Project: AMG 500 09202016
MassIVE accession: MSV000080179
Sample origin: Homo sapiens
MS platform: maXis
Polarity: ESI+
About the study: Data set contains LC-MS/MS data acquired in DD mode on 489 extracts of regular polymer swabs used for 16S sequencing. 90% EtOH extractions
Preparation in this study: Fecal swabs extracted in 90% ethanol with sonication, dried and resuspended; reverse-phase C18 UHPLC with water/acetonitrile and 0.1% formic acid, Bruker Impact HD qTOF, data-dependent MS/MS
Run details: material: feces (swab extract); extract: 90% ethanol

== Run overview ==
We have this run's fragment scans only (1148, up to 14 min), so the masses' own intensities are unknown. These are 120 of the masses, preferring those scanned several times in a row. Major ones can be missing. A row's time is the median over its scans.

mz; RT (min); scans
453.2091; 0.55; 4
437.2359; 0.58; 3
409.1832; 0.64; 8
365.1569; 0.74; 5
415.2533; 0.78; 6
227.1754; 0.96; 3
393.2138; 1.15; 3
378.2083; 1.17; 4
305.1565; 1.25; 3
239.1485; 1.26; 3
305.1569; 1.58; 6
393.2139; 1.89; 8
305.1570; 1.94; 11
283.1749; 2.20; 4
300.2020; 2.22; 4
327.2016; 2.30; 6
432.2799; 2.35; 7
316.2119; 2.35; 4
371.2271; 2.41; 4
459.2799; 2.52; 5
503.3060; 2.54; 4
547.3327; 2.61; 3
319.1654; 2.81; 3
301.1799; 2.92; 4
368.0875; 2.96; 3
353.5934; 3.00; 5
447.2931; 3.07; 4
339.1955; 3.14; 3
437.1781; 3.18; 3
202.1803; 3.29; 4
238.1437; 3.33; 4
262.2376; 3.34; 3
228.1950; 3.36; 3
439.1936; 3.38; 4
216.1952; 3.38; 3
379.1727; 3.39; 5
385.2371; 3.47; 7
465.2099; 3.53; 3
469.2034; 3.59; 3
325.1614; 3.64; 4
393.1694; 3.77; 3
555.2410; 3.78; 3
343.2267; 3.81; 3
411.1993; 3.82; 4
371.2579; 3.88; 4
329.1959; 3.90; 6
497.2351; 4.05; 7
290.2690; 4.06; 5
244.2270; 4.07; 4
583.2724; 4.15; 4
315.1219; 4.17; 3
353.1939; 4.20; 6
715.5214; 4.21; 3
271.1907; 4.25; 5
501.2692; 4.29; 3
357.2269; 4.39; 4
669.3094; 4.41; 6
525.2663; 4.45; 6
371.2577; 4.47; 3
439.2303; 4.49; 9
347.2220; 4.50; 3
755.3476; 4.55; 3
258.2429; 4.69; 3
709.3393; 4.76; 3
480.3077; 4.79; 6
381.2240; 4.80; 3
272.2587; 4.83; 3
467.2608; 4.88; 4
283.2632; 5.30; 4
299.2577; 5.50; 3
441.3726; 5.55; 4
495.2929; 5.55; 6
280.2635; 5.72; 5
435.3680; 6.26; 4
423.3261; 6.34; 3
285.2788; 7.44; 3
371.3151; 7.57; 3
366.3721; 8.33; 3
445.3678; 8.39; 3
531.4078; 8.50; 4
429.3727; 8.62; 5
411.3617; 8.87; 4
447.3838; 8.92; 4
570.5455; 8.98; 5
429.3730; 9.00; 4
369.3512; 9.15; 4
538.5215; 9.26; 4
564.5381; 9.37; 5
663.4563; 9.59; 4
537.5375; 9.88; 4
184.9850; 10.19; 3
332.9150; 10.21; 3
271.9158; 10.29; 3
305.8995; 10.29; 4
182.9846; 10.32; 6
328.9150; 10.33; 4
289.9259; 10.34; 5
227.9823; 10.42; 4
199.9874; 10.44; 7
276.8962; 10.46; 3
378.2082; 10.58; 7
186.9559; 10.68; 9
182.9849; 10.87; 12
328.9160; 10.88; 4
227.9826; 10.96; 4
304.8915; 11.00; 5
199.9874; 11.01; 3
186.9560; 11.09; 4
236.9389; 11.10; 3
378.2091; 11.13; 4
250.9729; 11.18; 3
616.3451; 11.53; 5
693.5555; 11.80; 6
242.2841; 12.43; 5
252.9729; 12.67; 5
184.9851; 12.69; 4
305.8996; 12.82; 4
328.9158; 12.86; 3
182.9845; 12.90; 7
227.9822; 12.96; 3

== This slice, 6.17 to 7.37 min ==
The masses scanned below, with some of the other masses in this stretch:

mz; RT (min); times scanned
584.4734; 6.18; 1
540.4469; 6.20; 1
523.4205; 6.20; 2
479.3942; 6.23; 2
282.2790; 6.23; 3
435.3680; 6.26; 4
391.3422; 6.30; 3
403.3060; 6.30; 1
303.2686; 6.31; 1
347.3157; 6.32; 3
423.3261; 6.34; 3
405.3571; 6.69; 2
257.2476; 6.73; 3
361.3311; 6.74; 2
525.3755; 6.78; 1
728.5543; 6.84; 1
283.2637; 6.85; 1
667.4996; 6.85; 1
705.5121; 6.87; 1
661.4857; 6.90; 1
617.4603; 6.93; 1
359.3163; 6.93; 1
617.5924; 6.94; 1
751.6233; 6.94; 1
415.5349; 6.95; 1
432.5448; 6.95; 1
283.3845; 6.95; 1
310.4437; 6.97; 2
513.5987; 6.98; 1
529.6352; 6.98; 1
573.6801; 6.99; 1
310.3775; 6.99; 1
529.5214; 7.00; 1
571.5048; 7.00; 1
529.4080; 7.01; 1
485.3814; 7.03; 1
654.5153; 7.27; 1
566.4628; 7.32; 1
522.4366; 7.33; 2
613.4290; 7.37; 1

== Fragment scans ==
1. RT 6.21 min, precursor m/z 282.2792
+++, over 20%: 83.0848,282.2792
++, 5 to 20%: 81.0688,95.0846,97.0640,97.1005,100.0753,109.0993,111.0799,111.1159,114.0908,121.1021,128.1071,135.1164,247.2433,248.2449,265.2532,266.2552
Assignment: A weak lead: FA 18:1 amide, C18H35NO, [M+H]+.
Annotated peaks: 81.0688: C6H9+; 83.0848: C6H11+; 95.0846: C7H11+; 97.0640: C6H9O+; 97.1005: C7H13+; 100.0753: C5H10NO+; 111.0799: C7H11O+; 111.1159: C8H15+; 114.0908: C6H12NO+; 128.1071: C7H14NO+; 135.1164: C10H15+; 282.2792: C18H36NO+ precursor

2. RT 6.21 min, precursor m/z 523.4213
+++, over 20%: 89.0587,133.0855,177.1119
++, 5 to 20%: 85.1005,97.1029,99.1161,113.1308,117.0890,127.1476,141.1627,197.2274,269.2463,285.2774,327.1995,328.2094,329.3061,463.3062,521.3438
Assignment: C28H59O8+; most likely C28H58O8 as [M+H]+. No structure assigned. Class: Organooxygen compounds.
Annotated peaks: 85.1005: C6H13+; 99.1161: C7H15+; 127.1476: C9H19+; 141.1627: C10H21+; 269.2463: C17H33O2+; 285.2774: C18H37O2+; 327.1995: C14H31O8+
Ranked candidates for C28H58O8 [M+H]+: CCCCCCCCCCCCCCOCCOCCOCCOCCOCCOCCOCCO 0.45; none of these 0.55

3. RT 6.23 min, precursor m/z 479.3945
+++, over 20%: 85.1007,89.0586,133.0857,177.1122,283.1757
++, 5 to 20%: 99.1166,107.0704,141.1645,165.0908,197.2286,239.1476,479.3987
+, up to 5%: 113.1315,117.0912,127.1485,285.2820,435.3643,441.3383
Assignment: [M+H]+ of C26H54O7; a weak lead is 3,6,9,12,15,18-Hexaoxadotriacontan-1-ol, CCCCCCCCCCCCCCOCCOCCOCCOCCOCCOCCO or something close to it. Class: Organooxygen compounds.
Annotated peaks: 85.1007: C6H13+; 99.1166: C7H15+; 107.0704: C4H11O3+; 113.1315: C8H17+; 117.0912: C6H13O2+; 127.1485: C9H19+; 165.0908: C10H13O2+; 239.1476: C10H23O6+

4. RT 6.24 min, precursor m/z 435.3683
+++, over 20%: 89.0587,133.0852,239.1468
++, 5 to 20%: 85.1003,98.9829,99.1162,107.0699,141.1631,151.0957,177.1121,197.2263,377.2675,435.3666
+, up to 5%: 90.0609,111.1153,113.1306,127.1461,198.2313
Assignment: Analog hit: Laureth-5 | CCCCCCCCCCCCOCCOCCOCCOCCOCCO | [M+H]+ | delta +28.0313 | +C2H4. Likely C24H50O6, observed as [M+H]+. Suggests C2H4 more (chain two carbons longer, or two methyls). The link is tentative.
Annotated peaks: 85.1003: C6H13+; 99.1162: C7H15+; 111.1153: C8H15+; 141.1631: C10H21+; 151.0957: C6H15O4+; 197.2263: C14H29+; 239.1468: C10H23O6+; 435.3666: C24H51O6+ precursor

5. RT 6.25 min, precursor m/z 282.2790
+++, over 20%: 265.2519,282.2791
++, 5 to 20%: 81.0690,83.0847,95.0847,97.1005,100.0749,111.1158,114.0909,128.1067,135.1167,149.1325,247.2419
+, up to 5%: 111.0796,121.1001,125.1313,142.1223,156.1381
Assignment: A weak lead: FA 18:1 amide, C18H35NO, [M+H]+.
Annotated peaks: 81.0690: C6H9+; 83.0847: C6H11+; 95.0847: C7H11+; 97.1005: C7H13+; 100.0749: C5H10NO+; 111.0796: C7H11O+; 111.1158: C8H15+; 114.0909: C6H12NO+; 121.1001: C9H13+; 125.1313: C9H17+; 128.1067: C7H14NO+; 135.1167: C10H15+; 142.1223: C8H16NO+; 149.1325: C11H17+; 156.1381: C9H18NO+; 247.2419: C18H31+ loss of H2O + NH3; 265.2519: C18H33O+ loss of NH3; 282.2791: C18H36NO+ precursor

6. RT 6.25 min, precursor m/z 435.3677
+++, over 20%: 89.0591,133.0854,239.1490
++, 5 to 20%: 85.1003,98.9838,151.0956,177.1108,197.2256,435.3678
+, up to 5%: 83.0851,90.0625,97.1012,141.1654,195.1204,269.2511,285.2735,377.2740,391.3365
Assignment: Level 3: related to the [M+H]+ ion of Laureth-5, CCCCCCCCCCCCOCCOCCOCCOCCOCCO, with +C2H4 (+28.0313 Da). That gives C24H50O6 ([M+H]+). Most simply C2H4 more (chain two carbons longer, or two methyls), position undetermined. The formula is firmer than the structure.
Annotated peaks: 85.1003: C6H13+; 97.1012: C7H13+; 151.0956: C6H15O4+; 197.2256: C14H29+; 239.1490: C10H23O6+; 435.3678: C24H51O6+ precursor

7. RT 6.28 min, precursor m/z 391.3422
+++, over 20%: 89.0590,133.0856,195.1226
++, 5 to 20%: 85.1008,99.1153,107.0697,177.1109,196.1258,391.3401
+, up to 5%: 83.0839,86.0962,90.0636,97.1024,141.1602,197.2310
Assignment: Likely 2-[2-[2-(2-tetradecoxyethoxy)ethoxy]ethoxy]ethanol, CCCCCCCCCCCCCCOCCOCCOCCOCCO or a close isomer (C22H46O5, [M+H]+). Class: Organooxygen compounds.
Annotated peaks: 85.1008: C6H13+; 107.0697: C4H11O3+; 195.1226: C8H19O5+; 391.3401: C22H47O5+ precursor

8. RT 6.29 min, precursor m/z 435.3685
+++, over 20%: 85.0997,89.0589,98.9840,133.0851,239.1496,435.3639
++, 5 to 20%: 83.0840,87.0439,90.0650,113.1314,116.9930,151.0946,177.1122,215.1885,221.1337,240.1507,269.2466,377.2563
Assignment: C24H51O6+; most likely C24H50O6 as [M+H]+. No structure assigned. Class: Organooxygen compounds. This scan alone may not settle the call.
Annotated peaks: 87.0439: C4H7O2+; 113.1314: C8H17+; 435.3639: C24H51O6+ precursor
Ranked candidates for C24H50O6 [M+H]+: CCCCCCCCCCCCCCOCCOCCOCCOCCOCCO 0.42; none of these 0.58

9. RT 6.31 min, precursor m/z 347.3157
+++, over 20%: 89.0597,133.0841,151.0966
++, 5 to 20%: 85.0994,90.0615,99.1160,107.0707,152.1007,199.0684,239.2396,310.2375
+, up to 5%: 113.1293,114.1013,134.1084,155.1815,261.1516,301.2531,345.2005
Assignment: Ion formula probably C20H43O4+. This ion alone may not settle the call.
Annotated peaks: 99.1160: C7H15+; 107.0707: C4H11O3+; 151.0966: C6H15O4+

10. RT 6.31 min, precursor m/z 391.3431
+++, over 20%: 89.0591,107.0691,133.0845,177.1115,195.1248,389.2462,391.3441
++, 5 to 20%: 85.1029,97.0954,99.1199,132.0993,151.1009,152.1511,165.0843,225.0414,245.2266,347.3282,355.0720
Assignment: Ion formula probably C22H47O5+. This scan alone may not settle the call.
Annotated peaks: 107.0691: C4H11O3+; 391.3441: C22H47O5+ precursor
Ranked candidates for C22H46O5 [M+H]+: 2-[2-[2-(2-tetradecoxyethoxy)ethoxy]ethoxy]ethanol, CCCCCCCCCCCCCCOCCOCCOCCOCCO 0.25; 2-[2-[2-(2-tetradecan-6-yloxyethoxy)ethoxy]ethoxy]ethanol, CCCCCCCCC(CCCCC)OCCOCCOCCOCCO 0.03; none of these 0.72

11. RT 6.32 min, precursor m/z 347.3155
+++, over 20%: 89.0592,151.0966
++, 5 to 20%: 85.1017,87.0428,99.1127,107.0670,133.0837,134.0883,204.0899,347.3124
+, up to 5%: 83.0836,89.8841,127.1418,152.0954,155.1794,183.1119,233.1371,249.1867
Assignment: Ion formula probably C20H43O4+. This ion alone may not settle the call.
Annotated peaks: 85.1017: C6H13+; 87.0428: C4H7O2+; 151.0966: C6H15O4+; 155.1794: C11H23+; 347.3124: C20H43O4+ precursor

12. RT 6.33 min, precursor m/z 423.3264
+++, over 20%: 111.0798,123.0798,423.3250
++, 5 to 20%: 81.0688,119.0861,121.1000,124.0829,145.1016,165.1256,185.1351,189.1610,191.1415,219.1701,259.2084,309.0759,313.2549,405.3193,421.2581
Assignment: Ion formula probably C29H43O2+.
Annotated peaks: 81.0688: C6H9+; 111.0798: C7H11O+; 121.1000: C9H13+; 123.0798: C8H11O+; 165.1256: C11H17O+; 191.1415: C13H19O+; 423.3250: C29H43O2+ precursor
Ranked candidates for C29H42O2 [M+H]+: C=C(C)C1CCC2(C=O)CCC3(C)C(CCC4C5(C)CCC(=O)C(C)=C5CCC43C)C12 0.14; CC(C)=CC(=O)CC(C)C1CCC2C3CC=C4C5(CC5)C(=O)CCC4(C)C3CCC12C 0.10; C=C(C)C1CCC2(C=O)CCC3(C)C(CCC4C5(C)CCC(=O)C(=C)C5CCC43C)C12 0.06; none of these 0.70

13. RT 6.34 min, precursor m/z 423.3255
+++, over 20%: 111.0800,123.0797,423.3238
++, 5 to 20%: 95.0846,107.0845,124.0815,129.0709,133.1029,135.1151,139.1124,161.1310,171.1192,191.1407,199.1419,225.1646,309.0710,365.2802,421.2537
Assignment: By mass alone: 161.1310 C12H17+, 107.0845 C8H11+, 95.0846 C7H11+.

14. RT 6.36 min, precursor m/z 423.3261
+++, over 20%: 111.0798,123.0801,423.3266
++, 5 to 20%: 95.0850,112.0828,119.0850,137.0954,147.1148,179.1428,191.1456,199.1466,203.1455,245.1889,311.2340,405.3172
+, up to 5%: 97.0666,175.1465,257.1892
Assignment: C29H43O2+; most likely C29H42O2 as [M+H]+. No structure assigned.
Annotated peaks: 95.0850: C7H11+; 111.0798: C7H11O+; 119.0850: C9H11+; 123.0801: C8H11O+; 137.0954: C9H13O+; 175.1465: C13H19+; 179.1428: C12H19O+; 199.1466: C15H19+; 245.1889: C17H25O+; 257.1892: C18H25O+; 311.2340: C22H31O+; 423.3266: C29H43O2+ precursor
Ranked candidates for C29H42O2 [M+H]+: C=C(C)C1CCC2(C=O)CCC3(C)C(CCC4C5(C)CCC(=O)C(C)=C5CCC43C)C12 0.46; none of these 0.54

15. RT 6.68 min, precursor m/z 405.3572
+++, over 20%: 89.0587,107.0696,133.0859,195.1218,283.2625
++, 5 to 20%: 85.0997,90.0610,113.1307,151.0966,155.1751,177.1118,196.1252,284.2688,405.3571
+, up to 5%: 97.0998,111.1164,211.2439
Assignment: [M+H]+ of C23H48O5; a weak lead is 2-[2-[2-(2-pentadecoxyethoxy)ethoxy]ethoxy]ethanol, CCCCCCCCCCCCCCCOCCOCCOCCOCCO or something close to it. Class: Organooxygen compounds.
Annotated peaks: 97.0998: C7H13+; 107.0696: C4H11O3+; 151.0966: C6H15O4+; 195.1218: C8H19O5+; 405.3571: C23H49O5+ precursor

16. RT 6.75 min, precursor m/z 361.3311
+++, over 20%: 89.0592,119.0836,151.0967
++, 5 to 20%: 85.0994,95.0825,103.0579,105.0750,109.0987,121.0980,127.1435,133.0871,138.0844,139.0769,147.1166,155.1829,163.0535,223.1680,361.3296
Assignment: C21H45O4+; most likely C21H44O4 as [M+H]+. No structure assigned. Class: Organooxygen compounds.
Annotated peaks: 147.1166: C11H15+; 151.0967: C6H15O4+; 361.3296: C21H45O4+ precursor
Ranked candidates for C21H44O4 [M+H]+: 2-[2-(2-pentadecoxyethoxy)ethoxy]ethanol, CCCCCCCCCCCCCCCOCCOCCOCCO 0.38; 2-[2-[2-(2-methyltetradecan-3-yloxy)ethoxy]ethoxy]ethanol, CCCCCCCCCCCC(OCCOCCOCCO)C(C)C 0.04; 1-[2-[2-(2-pentoxyethoxy)ethoxy]ethoxy]decane, CCCCCCCCCCOCCOCCOCCOCCCCC 0.03; none of these 0.55

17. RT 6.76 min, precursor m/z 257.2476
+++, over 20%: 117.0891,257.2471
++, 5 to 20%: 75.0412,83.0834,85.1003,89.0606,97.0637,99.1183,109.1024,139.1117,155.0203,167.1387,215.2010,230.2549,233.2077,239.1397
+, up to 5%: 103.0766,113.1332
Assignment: C16H33O2+; most likely C16H32O2 as [M+H]+. No structure assigned.

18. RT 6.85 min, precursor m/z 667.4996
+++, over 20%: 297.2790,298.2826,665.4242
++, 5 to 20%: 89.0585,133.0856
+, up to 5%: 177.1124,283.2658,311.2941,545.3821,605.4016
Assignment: By mass alone: 133.0856 C6H13O3+, 89.0585 C4H9O2+.

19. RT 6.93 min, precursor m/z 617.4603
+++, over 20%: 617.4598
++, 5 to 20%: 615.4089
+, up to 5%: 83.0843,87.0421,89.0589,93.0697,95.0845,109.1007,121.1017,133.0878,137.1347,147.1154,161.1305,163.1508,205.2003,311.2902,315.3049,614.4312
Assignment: By mass alone: 147.1154 C11H15+, 109.1007 C8H13+, 95.0845 C7H11+, 93.0697 C7H9+, 89.0589 C4H9O2+, 83.0843 C6H11+.

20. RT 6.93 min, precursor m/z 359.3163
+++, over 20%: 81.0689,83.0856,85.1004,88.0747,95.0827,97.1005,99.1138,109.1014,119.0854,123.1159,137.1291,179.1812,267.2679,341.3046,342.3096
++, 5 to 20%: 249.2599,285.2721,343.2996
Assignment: Probably MG 18:0, C21H42O4, as [M+H]+.
Annotated peaks: 81.0689: C6H9+; 83.0856: C6H11+; 85.1004: C6H13+; 97.1005: C7H13+; 109.1014: C8H13+; 119.0854: C9H11+; 123.1159: C9H15+; 267.2679: C18H35O+ loss of C3H8O3; 341.3046: C21H41O3+ loss of H2O

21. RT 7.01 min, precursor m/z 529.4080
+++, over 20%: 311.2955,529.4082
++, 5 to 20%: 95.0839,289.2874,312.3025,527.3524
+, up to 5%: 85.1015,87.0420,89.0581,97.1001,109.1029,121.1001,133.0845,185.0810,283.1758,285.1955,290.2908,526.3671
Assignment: Ion formula probably C30H57O7+. This ion alone may not settle the call.

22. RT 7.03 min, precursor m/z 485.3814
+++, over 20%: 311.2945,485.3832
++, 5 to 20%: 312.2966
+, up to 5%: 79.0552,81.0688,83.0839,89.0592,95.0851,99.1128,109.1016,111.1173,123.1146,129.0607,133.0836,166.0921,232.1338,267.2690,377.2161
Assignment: By mass alone: 109.1016 C8H13+, 95.0851 C7H11+, 89.0592 C4H9O2+.

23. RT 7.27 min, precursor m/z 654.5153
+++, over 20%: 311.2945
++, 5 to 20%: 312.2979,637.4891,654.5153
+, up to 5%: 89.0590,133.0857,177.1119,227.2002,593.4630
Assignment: Likely CCCCCCCCCCCCCCCCCC(=O)OCCOCCOCCOCCOCCOCCOCCOCCO or a close isomer (C34H68O10, [M+NH4]+). Class: Fatty Acyls.
Annotated peaks: 311.2945: C20H39O2+; 637.4891: C34H69O10+ loss of NH3; 654.5153: C34H72NO10+ precursor

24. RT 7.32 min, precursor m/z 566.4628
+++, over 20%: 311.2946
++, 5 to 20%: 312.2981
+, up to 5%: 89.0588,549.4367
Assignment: Likely CCCCCCCCCCCCCCCCCC(=O)OCCOCCOCCOCCOCCOCCO or a close isomer (C30H60O8, [M+NH4]+). Class: Fatty Acyls.
Annotated peaks: 311.2946: C20H39O2+; 549.4367: C30H61O8+ loss of NH3

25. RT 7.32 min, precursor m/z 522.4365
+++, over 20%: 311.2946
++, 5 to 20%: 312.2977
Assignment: Ion formula C28H60NO7+; adduct and structure open. Some main peaks are unassigned, so the spectrum may be mixed.

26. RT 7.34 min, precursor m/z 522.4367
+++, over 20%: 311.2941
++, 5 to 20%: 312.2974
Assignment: Ion formula C28H60NO7+; adduct and structure open. Some main peaks are unassigned, so the spectrum may be mixed.

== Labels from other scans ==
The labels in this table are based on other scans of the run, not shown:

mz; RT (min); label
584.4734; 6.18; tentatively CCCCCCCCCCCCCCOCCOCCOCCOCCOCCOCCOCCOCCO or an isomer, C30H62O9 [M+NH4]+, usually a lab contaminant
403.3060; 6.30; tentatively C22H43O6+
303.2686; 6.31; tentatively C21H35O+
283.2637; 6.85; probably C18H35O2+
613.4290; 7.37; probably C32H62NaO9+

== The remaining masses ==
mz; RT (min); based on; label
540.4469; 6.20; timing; probably [M+NH4]+ of the molecule that gives 523.4205 (C28H58O8), in a PEG-type series, so probably a contaminant
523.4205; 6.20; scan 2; probably C28H58O8 [M+H]+, in a PEG-type series, so probably a contaminant
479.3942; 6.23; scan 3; tentatively 3,6,9,12,15,18-Hexaoxadotriacontan-1-ol or an isomer, C26H54O7 [M+H]+, usually a lab contaminant
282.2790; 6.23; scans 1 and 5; tentatively FA 18:1 amide, C18H35NO [M+H]+, usually a lab contaminant
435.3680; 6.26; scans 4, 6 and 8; probably C24H50O6 [M+H]+, in a PEG-type series, so probably a contaminant
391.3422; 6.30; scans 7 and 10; likely 2-[2-[2-(2-tetradecoxyethoxy)ethoxy]ethoxy]ethanol or an isomer, C22H46O5 [M+H]+, usually a lab contaminant
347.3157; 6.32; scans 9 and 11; tentatively C20H43O4+, in a PEG-type series, so probably a contaminant
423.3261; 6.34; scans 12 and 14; probably C29H42O2 [M+H]+
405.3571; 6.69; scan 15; tentatively 2-[2-[2-(2-pentadecoxyethoxy)ethoxy]ethoxy]ethanol or an isomer, C23H48O5 [M+H]+, usually a lab contaminant
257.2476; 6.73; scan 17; probably C16H32O2 [M+H]+
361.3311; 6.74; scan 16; probably C21H44O4 [M+H]+
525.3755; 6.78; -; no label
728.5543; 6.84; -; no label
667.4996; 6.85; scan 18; no label
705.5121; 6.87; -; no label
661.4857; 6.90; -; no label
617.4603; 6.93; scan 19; no label
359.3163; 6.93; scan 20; likely MG 18:0, C21H42O4 [M+H]+
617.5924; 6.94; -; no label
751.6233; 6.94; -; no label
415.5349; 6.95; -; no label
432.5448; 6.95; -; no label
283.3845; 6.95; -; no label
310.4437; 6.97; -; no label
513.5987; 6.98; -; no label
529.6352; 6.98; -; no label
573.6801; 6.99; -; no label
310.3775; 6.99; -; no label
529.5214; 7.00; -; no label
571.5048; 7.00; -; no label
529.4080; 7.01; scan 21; tentatively C30H57O7+
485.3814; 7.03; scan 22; no label
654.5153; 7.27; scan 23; likely CCCCCCCCCCCCCCCCCC(=O)OCCOCCOCCOCCOCCOCCOCCOCCO or an isomer, C34H68O10 [M+NH4]+, usually a lab contaminant
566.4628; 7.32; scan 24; likely CCCCCCCCCCCCCCCCCC(=O)OCCOCCOCCOCCOCCOCCO or an isomer, C30H60O8 [M+NH4]+, usually a lab contaminant
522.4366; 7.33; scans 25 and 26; probably C28H60NO7+ (the spectrum may be mixed)

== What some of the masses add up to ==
- At 6.20 min, 2 masses probably come from one molecule, C28H58O8, in a PEG-type series, so probably a contaminant: 523.4205 [M+H]+ and 540.4469 [M+NH4]+.